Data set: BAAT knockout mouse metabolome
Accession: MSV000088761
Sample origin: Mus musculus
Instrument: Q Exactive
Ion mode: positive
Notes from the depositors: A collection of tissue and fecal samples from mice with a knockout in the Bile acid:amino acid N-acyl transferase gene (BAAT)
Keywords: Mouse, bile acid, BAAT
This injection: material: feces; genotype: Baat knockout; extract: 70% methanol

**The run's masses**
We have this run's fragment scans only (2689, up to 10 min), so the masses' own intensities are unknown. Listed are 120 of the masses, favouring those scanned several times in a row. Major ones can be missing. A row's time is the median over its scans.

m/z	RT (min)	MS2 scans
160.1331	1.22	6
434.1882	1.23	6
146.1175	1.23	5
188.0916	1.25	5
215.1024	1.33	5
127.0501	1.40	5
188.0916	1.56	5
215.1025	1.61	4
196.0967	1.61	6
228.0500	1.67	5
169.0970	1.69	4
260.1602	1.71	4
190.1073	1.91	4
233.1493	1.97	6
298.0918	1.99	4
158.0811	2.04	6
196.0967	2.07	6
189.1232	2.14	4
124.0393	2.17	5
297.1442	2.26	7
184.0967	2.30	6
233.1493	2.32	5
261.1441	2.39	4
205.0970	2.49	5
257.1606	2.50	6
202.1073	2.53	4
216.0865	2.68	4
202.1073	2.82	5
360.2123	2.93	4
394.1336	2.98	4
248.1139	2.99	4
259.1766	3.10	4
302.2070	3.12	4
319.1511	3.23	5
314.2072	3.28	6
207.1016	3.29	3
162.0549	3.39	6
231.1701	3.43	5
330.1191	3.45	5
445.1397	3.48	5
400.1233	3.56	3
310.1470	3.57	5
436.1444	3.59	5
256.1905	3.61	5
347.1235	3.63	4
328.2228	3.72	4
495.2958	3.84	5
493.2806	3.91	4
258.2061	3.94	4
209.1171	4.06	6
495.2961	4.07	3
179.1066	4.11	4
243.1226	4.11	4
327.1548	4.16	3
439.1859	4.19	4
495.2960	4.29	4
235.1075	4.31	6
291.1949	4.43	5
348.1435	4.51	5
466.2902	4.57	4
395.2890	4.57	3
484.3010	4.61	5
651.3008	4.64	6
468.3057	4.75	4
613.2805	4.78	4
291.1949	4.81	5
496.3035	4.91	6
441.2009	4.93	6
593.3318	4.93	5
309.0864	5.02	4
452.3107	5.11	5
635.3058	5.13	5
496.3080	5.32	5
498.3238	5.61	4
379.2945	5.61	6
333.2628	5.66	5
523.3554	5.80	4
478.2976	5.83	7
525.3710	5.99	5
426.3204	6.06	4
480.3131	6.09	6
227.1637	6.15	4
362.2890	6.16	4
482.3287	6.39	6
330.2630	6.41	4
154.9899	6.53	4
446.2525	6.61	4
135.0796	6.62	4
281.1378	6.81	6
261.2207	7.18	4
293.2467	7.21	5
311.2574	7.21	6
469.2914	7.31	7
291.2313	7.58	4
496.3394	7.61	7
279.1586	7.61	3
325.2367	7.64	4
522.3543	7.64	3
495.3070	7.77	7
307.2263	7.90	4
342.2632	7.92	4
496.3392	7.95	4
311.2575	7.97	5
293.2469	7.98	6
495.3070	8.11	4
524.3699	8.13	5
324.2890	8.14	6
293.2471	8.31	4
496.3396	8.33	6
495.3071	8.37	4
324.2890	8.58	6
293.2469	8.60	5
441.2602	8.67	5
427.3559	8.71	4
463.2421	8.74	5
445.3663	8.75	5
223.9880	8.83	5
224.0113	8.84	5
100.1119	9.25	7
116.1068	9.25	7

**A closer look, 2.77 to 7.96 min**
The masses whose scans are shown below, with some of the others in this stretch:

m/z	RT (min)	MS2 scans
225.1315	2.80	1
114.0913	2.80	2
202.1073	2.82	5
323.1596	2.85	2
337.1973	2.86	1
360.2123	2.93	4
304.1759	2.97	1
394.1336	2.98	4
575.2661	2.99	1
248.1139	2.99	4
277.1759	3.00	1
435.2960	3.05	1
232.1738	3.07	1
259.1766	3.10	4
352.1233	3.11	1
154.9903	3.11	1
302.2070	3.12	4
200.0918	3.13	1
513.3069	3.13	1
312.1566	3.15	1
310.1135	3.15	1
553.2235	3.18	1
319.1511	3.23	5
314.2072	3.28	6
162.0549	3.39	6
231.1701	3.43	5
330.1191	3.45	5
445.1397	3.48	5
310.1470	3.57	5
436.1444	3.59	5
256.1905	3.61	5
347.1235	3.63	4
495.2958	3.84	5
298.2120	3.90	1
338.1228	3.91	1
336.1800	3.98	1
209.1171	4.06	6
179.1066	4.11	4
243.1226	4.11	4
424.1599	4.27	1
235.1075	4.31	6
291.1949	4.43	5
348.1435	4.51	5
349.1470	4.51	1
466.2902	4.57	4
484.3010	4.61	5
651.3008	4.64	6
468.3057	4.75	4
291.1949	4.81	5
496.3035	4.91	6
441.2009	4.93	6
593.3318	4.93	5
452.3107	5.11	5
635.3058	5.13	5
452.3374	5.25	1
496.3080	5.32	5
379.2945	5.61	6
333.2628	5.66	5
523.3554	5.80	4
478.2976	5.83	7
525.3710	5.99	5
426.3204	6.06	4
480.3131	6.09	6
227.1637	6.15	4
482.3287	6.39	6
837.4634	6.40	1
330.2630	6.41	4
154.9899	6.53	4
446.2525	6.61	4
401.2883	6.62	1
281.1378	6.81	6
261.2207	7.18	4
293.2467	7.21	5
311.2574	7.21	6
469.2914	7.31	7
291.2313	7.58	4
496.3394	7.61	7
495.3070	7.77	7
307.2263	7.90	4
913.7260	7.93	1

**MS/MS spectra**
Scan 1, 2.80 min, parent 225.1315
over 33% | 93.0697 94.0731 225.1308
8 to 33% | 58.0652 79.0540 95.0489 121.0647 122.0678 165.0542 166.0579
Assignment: Precursor loses C3H9N to 166.0579. Small ions: 121.0647 C8H9O+, 95.0489 C6H7O+, 93.0697 C7H9+, 79.0540 C6H7+, 58.0652 C3H8N+.

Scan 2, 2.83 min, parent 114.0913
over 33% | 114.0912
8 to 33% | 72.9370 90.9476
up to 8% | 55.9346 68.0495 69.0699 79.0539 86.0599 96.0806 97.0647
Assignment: C6H12NO+; most likely C6H11NO as [M+H]+. No structure assigned.

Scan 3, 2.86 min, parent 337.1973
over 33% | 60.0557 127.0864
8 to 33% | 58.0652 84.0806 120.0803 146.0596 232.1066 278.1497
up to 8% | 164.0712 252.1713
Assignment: Small ions: 127.0864 C6H11N2O+, 120.0803 C8H10N+, 84.0806 C5H10N+, 58.0652 C3H8N+. Ranked ion formulas (unconfirmed): C15H25N6O3+, score 0.18.

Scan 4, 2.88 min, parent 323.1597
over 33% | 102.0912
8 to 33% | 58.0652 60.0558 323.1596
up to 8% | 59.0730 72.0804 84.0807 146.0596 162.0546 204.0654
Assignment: Ranked ion formulas (unconfirmed): C16H23N2O5+, score 0.73. If right, neutral C16H22N2O5, [M+H]+. Under C16H23N2O5+: peaks explained: 146.0596 C9H8NO+, 102.0912 C5H12NO+, 58.0652 C3H8N+.

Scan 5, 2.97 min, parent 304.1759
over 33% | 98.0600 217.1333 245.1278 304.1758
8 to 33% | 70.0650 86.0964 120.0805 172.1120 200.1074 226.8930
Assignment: [M+H]+ of C15H21N5O2; probably N=C(N)NCCCC1NC(=O)C(Cc2ccccc2)NC1=O or a near isomer. Estimated probability 0.78. Likely class: Carboxylic acids and derivatives.
Peak assignments:
70.0650 C4H8N+
86.0964 C5H12N+
98.0600 C5H8NO+
120.0805 C8H10N+
172.1120 C12H14N+
200.1074 C13H14NO+
217.1333 C13H17N2O+ (loss of C2H5N3O)
245.1278 C14H17N2O2+ (loss of CH5N3)
304.1758 C15H22N5O2+ (precursor)

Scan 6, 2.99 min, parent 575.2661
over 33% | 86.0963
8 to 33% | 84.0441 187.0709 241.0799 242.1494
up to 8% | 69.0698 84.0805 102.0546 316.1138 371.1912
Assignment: C23H39N6O11+; most likely C23H38N6O11 as [M+H]+. No structure assigned. Estimated probability 0.97.
Peak assignments:
69.0698 C5H9+
84.0441 C4H6NO+
84.0805 C5H10N+
86.0963 C5H12N+
102.0546 C4H8NO2+
187.0709 C7H11N2O4+
241.0799 C8H11N5O4+•
242.1494 C11H20N3O3+
316.1138 C12H18N3O7+

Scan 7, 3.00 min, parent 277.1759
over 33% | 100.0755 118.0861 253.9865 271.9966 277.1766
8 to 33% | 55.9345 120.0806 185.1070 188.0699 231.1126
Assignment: Small ions: 118.0861 C5H12NO2+, 100.0755 C5H10NO+.

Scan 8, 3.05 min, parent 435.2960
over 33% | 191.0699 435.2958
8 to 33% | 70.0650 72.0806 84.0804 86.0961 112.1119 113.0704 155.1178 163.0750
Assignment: Ranked ion formulas (unconfirmed): C23H39N4O4+, score 0.59. If right, neutral C23H38N4O4, [M+H]+. Under C23H39N4O4+: assigned ions: 191.0699 C11H11O3+, 163.0750 C10H11O2+, 155.1178 C8H15N2O+, 113.0704 C5H9N2O+, 112.1119 C7H14N+, 86.0961 C5H12N+, 84.0804 C5H10N+, 72.0806 C4H10N+, 70.0650 C4H8N+.

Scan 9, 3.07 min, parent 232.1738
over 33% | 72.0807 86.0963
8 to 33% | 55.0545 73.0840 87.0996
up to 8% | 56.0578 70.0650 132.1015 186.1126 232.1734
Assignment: C11H23N2O3+; most likely C11H22N2O3 as [M+H]+. No structure assigned. Estimated probability 0.93. Likely class: Carboxylic acids and derivatives. The selected precursor is its M+1 isotope peak.

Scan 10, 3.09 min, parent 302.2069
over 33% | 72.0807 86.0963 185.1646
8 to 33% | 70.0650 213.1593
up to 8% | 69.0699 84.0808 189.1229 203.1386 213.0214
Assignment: Tentatively Ile-Val-Ala, CCC(C)C(N)C(=O)NC(C(=O)NC(C)C(=O)O)C(C)C or a related isomer (C14H27N3O4, [M+H]+). Estimated probability 0.51. Likely class: Polypeptides.
Chance of each structure for C14H27N3O4 [M+H]+:
Ile-Val-Ala, CCC(C)C(N)C(=O)NC(C(=O)NC(C)C(=O)O)C(C)C: 0.24
Val-Ile-Ala, CCC(C)C(NC(=O)C(N)C(C)C)C(=O)NC(C)C(=O)O: 0.04
Leu-Val-Ala, CC(C)CC(N)C(=O)NC(C(=O)NC(C)C(=O)O)C(C)C: 0.03
something else: 0.69
Peak assignments:
69.0699 C5H9+
70.0650 C4H8N+
72.0807 C4H10N+
84.0808 C5H10N+
86.0963 C5H12N+
185.1646 C10H21N2O+
189.1229 C8H17N2O3+
203.1386 C9H19N2O3+ (loss of C5H9NO)
213.1593 C11H21N2O2+ (loss of C3H7NO2)

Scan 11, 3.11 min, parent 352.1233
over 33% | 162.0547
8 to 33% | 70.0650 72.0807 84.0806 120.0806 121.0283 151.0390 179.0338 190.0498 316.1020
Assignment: Composition C13H22NO10+; not identified further. Estimated probability 0.99.
Peak assignments:
70.0650 C4H8N+
72.0807 C4H10N+
84.0806 C5H10N+
120.0806 C8H10N+
121.0283 C7H5O2+
151.0390 C8H7O3+
162.0547 C9H8NO2+
179.0338 C9H7O4+
190.0498 C10H8NO3+
316.1020 C13H18NO8+ (loss of 2 H2O)

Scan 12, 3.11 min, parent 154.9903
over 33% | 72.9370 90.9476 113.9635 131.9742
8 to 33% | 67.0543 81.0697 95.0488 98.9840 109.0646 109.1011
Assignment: Likely iron adduct ion: FeC4H7N2O+. Estimated probability 0.95.

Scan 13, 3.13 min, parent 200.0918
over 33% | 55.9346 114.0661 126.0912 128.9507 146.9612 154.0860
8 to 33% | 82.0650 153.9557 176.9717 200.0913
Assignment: Composition C9H14NO4+; not identified further. A better scan would help confirm this.

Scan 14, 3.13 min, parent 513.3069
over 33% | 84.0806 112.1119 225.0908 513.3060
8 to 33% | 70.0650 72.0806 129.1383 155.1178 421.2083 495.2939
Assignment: Small ions: 155.1178 C8H15N2O+, 129.1383 C7H17N2+, 112.1119 C7H14N+, 84.0806 C5H10N+, 72.0806 C4H10N+, 70.0650 C4H8N+. Ranked ion formulas (unconfirmed): C28H41N4O5+, score 0.35.

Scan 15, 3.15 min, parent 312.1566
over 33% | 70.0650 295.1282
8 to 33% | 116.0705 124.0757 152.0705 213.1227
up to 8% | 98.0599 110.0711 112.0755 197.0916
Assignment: C14H27KNO4+; most likely C14H27NO4 as [M+K]+. No structure assigned. Another ion of the same compound would help confirm this. Estimated probability 0.79.
Peak assignments:
70.0650 C4H8N+
98.0599 C5H8NO+
112.0755 C6H10NO+
116.0705 C5H10NO2+
124.0757 C7H10NO+
152.0705 C8H10NO2+

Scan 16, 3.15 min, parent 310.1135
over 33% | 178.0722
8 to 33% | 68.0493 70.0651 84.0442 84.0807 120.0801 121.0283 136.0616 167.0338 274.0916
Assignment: Best ion formula, uncertain: C11H20NO9+. A better scan would help confirm this. Estimated probability 0.79.
Peak assignments:
68.0493 C4H6N+
70.0651 C4H8N+
84.0442 C4H6NO+
84.0807 C5H10N+
120.0801 C8H10N+
121.0283 C7H5O2+
167.0338 C8H7O4+
274.0916 C11H16NO7+ (loss of 2 H2O)

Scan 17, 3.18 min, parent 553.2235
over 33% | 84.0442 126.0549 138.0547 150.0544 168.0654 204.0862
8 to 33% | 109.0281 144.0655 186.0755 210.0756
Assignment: C22H37N2O14+; most likely C22H36N2O14 as [M+H]+. No structure assigned. Estimated probability 0.81.
Chance of each structure for C22H36N2O14 [M+H]+:
COC(=O)C(C)OC1C(NC(C)=O)C(O)OC(COC(C)=O)C1OC1OC(CO)C(O)C(O)C1NC(C)=O (in silico): 0.15
something else: 0.85
Peak assignments:
84.0442 C4H6NO+
109.0281 C6H5O2+
126.0549 C6H8NO2+
138.0547 C7H8NO2+
144.0655 C6H10NO3+
150.0544 C8H8NO2+
168.0654 C8H10NO3+
186.0755 C8H12NO4+
204.0862 C8H14NO5+
210.0756 C10H12NO4+

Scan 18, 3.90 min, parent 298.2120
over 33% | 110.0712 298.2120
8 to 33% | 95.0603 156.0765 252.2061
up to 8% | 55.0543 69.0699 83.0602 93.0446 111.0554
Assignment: C15H28N3O3+; most likely C15H27N3O3 as [M+H]+. No structure assigned. Estimated probability 0.71.
Peak assignments:
55.0543 C4H7+
69.0699 C5H9+
83.0602 C4H7N2+
93.0446 C5H5N2+
95.0603 C5H7N2+
110.0712 C5H8N3+
156.0765 C6H10N3O2+
252.2061 C14H26N3O+ (loss of CH2O2)
298.2120 C15H28N3O3+ (precursor)

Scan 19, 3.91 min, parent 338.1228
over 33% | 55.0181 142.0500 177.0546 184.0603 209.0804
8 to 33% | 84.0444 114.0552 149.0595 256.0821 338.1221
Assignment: C16H20NO7+; most likely C16H19NO7 as [M+H]+. No structure assigned. Estimated probability 0.81.
Chance of each structure for C16H19NO7 [M+H]+:
COc1cc(C(=O)CCN2C(=O)CCC2C(=O)O)cc(OC)c1O (in silico): 0.13
something else: 0.87
Peak assignments:
55.0181 C3H3O+
84.0444 C4H6NO+
114.0552 C5H8NO2+
142.0500 C6H8NO3+
149.0595 C9H9O2+
177.0546 C10H9O3+
184.0603 C8H10NO4+
209.0804 C11H13O4+
256.0821 C11H14NO6+ (loss of C5H6O)
338.1221 C16H20NO7+ (precursor)

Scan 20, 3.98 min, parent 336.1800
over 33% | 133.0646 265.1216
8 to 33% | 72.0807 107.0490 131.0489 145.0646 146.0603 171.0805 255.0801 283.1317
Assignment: C18H26NO5+; most likely C18H22O5 as [M+NH4]+. No structure assigned. Estimated probability 0.96.
Peak assignments:
107.0490 C7H7O+
131.0489 C9H7O+
133.0646 C9H9O+
145.0646 C10H9O+
171.0805 C12H11O+
265.1216 C18H17O2+
283.1317 C18H19O3+ (loss of 2 H2O + NH3)

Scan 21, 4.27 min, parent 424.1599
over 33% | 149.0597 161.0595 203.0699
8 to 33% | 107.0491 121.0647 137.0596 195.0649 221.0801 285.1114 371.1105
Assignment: C20H26NO9+; most likely C20H22O9 as [M+NH4]+. No structure assigned. Estimated probability 0.94.
Chance of each structure for C20H22O9 [M+NH4]+:
COc1cc(C(O)C(Oc2ccc(CCC(=O)O)cc2OC)C(=O)O)ccc1O (in silico): 0.15
COC(=O)C(c1ccc(O)c(OC)c1)C(CO)Oc1ccc(C(=O)O)cc1OC: 0.03
something else: 0.82
Peak assignments:
107.0491 C7H7O+
121.0647 C8H9O+
137.0596 C8H9O2+
149.0597 C9H9O2+
161.0595 C10H9O2+
195.0649 C10H11O4+
203.0699 C12H11O3+
221.0801 C12H13O4+
285.1114 C17H17O4+
371.1105 C20H19O7+ (loss of 2 H2O + NH3)

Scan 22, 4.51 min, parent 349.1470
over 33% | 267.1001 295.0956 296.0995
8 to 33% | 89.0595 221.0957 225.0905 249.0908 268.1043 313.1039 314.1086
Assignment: C18H22NO6+; most likely C18H18O6 as [M+NH4]+. No structure assigned. The selected precursor is its M+1 isotope peak. Estimated probability 0.92.

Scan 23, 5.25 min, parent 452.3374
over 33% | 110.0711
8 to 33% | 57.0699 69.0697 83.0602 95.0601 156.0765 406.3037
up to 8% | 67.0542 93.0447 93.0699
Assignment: Composition C26H46NO5+; not identified further. A better scan would help confirm this. Some main peaks are unassigned, so the spectrum may be mixed.

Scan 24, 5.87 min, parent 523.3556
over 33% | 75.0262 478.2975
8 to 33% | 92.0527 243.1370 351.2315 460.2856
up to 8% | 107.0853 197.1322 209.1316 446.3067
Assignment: Composition C29H51N2O4S+; not identified further. Another ion of the same compound would help confirm this. Estimated probability 0.91.
Peak assignments:
75.0262 C3H7S+
92.0527 C3H10NS+
107.0853 C8H11+
197.1322 C15H17+
243.1370 C16H19O2+
351.2315 C16H35N2O4S+
446.3067 C27H44NO2S+ (loss of C2H7NO2)
460.2856 C27H42NO3S+
478.2975 C27H44NO4S+ (loss of C2H7N)

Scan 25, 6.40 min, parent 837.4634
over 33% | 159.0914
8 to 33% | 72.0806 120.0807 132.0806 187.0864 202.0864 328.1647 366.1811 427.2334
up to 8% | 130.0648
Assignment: Small ions: 159.0914 C10H11N2+, 132.0806 C9H10N+, 130.0648 C9H8N+, 120.0807 C8H10N+, 72.0806 C4H10N+.

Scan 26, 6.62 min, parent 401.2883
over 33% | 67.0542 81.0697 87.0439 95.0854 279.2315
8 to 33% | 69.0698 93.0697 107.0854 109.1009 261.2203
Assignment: Best ion formula, uncertain: C22H41O6+. Estimated probability 0.69.
Peak assignments:
67.0542 C5H7+
69.0698 C5H9+
81.0697 C6H9+
87.0439 C4H7O2+
93.0697 C7H9+
95.0854 C7H11+
107.0854 C8H11+
109.1009 C8H13+
279.2315 C18H31O2+

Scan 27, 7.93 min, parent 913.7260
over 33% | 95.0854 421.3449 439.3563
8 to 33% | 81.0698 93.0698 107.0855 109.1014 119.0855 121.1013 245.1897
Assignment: Composition C60H97O6+; not identified further. Estimated probability 0.95.
Peak assignments:
81.0698 C6H9+
93.0698 C7H9+
95.0854 C7H11+
107.0855 C8H11+
109.1014 C8H13+
119.0855 C9H11+
121.1013 C9H13+
245.1897 C17H25O+
421.3449 C30H45O+
439.3563 C30H47O2+

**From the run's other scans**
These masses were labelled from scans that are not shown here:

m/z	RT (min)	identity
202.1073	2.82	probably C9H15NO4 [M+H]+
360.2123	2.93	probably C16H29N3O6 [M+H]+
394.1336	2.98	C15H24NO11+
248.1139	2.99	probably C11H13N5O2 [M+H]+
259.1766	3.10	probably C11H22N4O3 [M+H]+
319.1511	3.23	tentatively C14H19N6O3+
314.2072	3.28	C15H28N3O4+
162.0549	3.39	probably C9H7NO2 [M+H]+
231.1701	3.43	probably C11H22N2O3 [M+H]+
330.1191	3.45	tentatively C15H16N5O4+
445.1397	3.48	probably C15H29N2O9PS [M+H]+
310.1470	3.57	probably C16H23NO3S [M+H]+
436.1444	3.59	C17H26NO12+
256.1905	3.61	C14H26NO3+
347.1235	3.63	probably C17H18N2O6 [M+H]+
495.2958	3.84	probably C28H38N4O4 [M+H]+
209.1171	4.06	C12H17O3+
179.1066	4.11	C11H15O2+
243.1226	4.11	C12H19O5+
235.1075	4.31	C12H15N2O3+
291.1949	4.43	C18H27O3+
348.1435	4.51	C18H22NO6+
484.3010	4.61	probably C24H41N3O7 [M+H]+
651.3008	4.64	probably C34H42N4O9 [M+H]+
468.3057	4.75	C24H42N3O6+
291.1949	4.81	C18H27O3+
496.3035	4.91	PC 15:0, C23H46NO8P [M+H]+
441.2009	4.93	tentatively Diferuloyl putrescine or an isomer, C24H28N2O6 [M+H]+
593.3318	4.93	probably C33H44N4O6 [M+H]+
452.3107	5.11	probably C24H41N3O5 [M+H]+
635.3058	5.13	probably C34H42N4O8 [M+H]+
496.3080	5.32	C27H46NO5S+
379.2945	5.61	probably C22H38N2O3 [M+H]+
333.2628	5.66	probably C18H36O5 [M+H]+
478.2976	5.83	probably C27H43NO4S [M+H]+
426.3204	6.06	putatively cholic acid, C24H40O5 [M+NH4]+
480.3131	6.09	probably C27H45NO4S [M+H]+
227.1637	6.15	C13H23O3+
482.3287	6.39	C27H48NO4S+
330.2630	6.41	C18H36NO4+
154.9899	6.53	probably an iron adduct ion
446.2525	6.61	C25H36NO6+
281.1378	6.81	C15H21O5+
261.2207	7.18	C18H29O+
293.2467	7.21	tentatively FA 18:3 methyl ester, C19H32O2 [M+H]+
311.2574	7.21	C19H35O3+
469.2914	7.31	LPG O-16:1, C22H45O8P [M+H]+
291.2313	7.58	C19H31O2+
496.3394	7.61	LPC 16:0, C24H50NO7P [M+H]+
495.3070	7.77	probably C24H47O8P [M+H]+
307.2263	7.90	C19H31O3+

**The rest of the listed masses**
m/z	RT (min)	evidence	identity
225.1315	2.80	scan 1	unknown
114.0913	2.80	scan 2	probably C6H11NO [M+H]+
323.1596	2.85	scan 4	unknown
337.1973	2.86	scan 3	unknown
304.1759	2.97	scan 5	likely N=C(N)NCCCC1NC(=O)C(Cc2ccccc2)NC1=O or an isomer, C15H21N5O2 [M+H]+
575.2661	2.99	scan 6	probably C23H38N6O11 [M+H]+
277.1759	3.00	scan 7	unknown
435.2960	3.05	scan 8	unknown
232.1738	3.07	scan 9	perhaps an isotope peak of C11H23N2O3+
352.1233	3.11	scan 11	C13H22NO10+
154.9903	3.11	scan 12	probably an iron adduct ion
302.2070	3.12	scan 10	tentatively Ile-Val-Ala or an isomer, C14H27N3O4 [M+H]+
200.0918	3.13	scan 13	probably C9H14NO4+
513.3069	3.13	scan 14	unknown
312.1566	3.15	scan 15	probably C14H27NO4 [M+K]+
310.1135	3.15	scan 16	tentatively C11H20NO9+
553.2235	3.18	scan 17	probably C22H36N2O14 [M+H]+
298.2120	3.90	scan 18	probably C15H27N3O3 [M+H]+
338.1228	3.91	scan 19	probably C16H19NO7 [M+H]+
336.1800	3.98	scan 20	probably C18H22O5 [M+NH4]+
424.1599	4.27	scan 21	probably C20H22O9 [M+NH4]+
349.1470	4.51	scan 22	perhaps an isotope peak of C18H22NO6+
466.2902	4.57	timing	probably [M+H-H2O]+ of the molecule that gives 484.3010 (C24H41N3O7)
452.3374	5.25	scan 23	probably C26H46NO5+ (the spectrum may be mixed)
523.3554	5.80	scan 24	probably C29H51N2O4S+
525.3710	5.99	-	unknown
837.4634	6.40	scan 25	unknown
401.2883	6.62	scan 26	tentatively C22H41O6+
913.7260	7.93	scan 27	C60H97O6+

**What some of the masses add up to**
- At 4.61 min, 2 masses probably come from one molecule, C24H41N3O7: 484.3010 [M+H]+ and 466.2902 [M+H-H2O]+.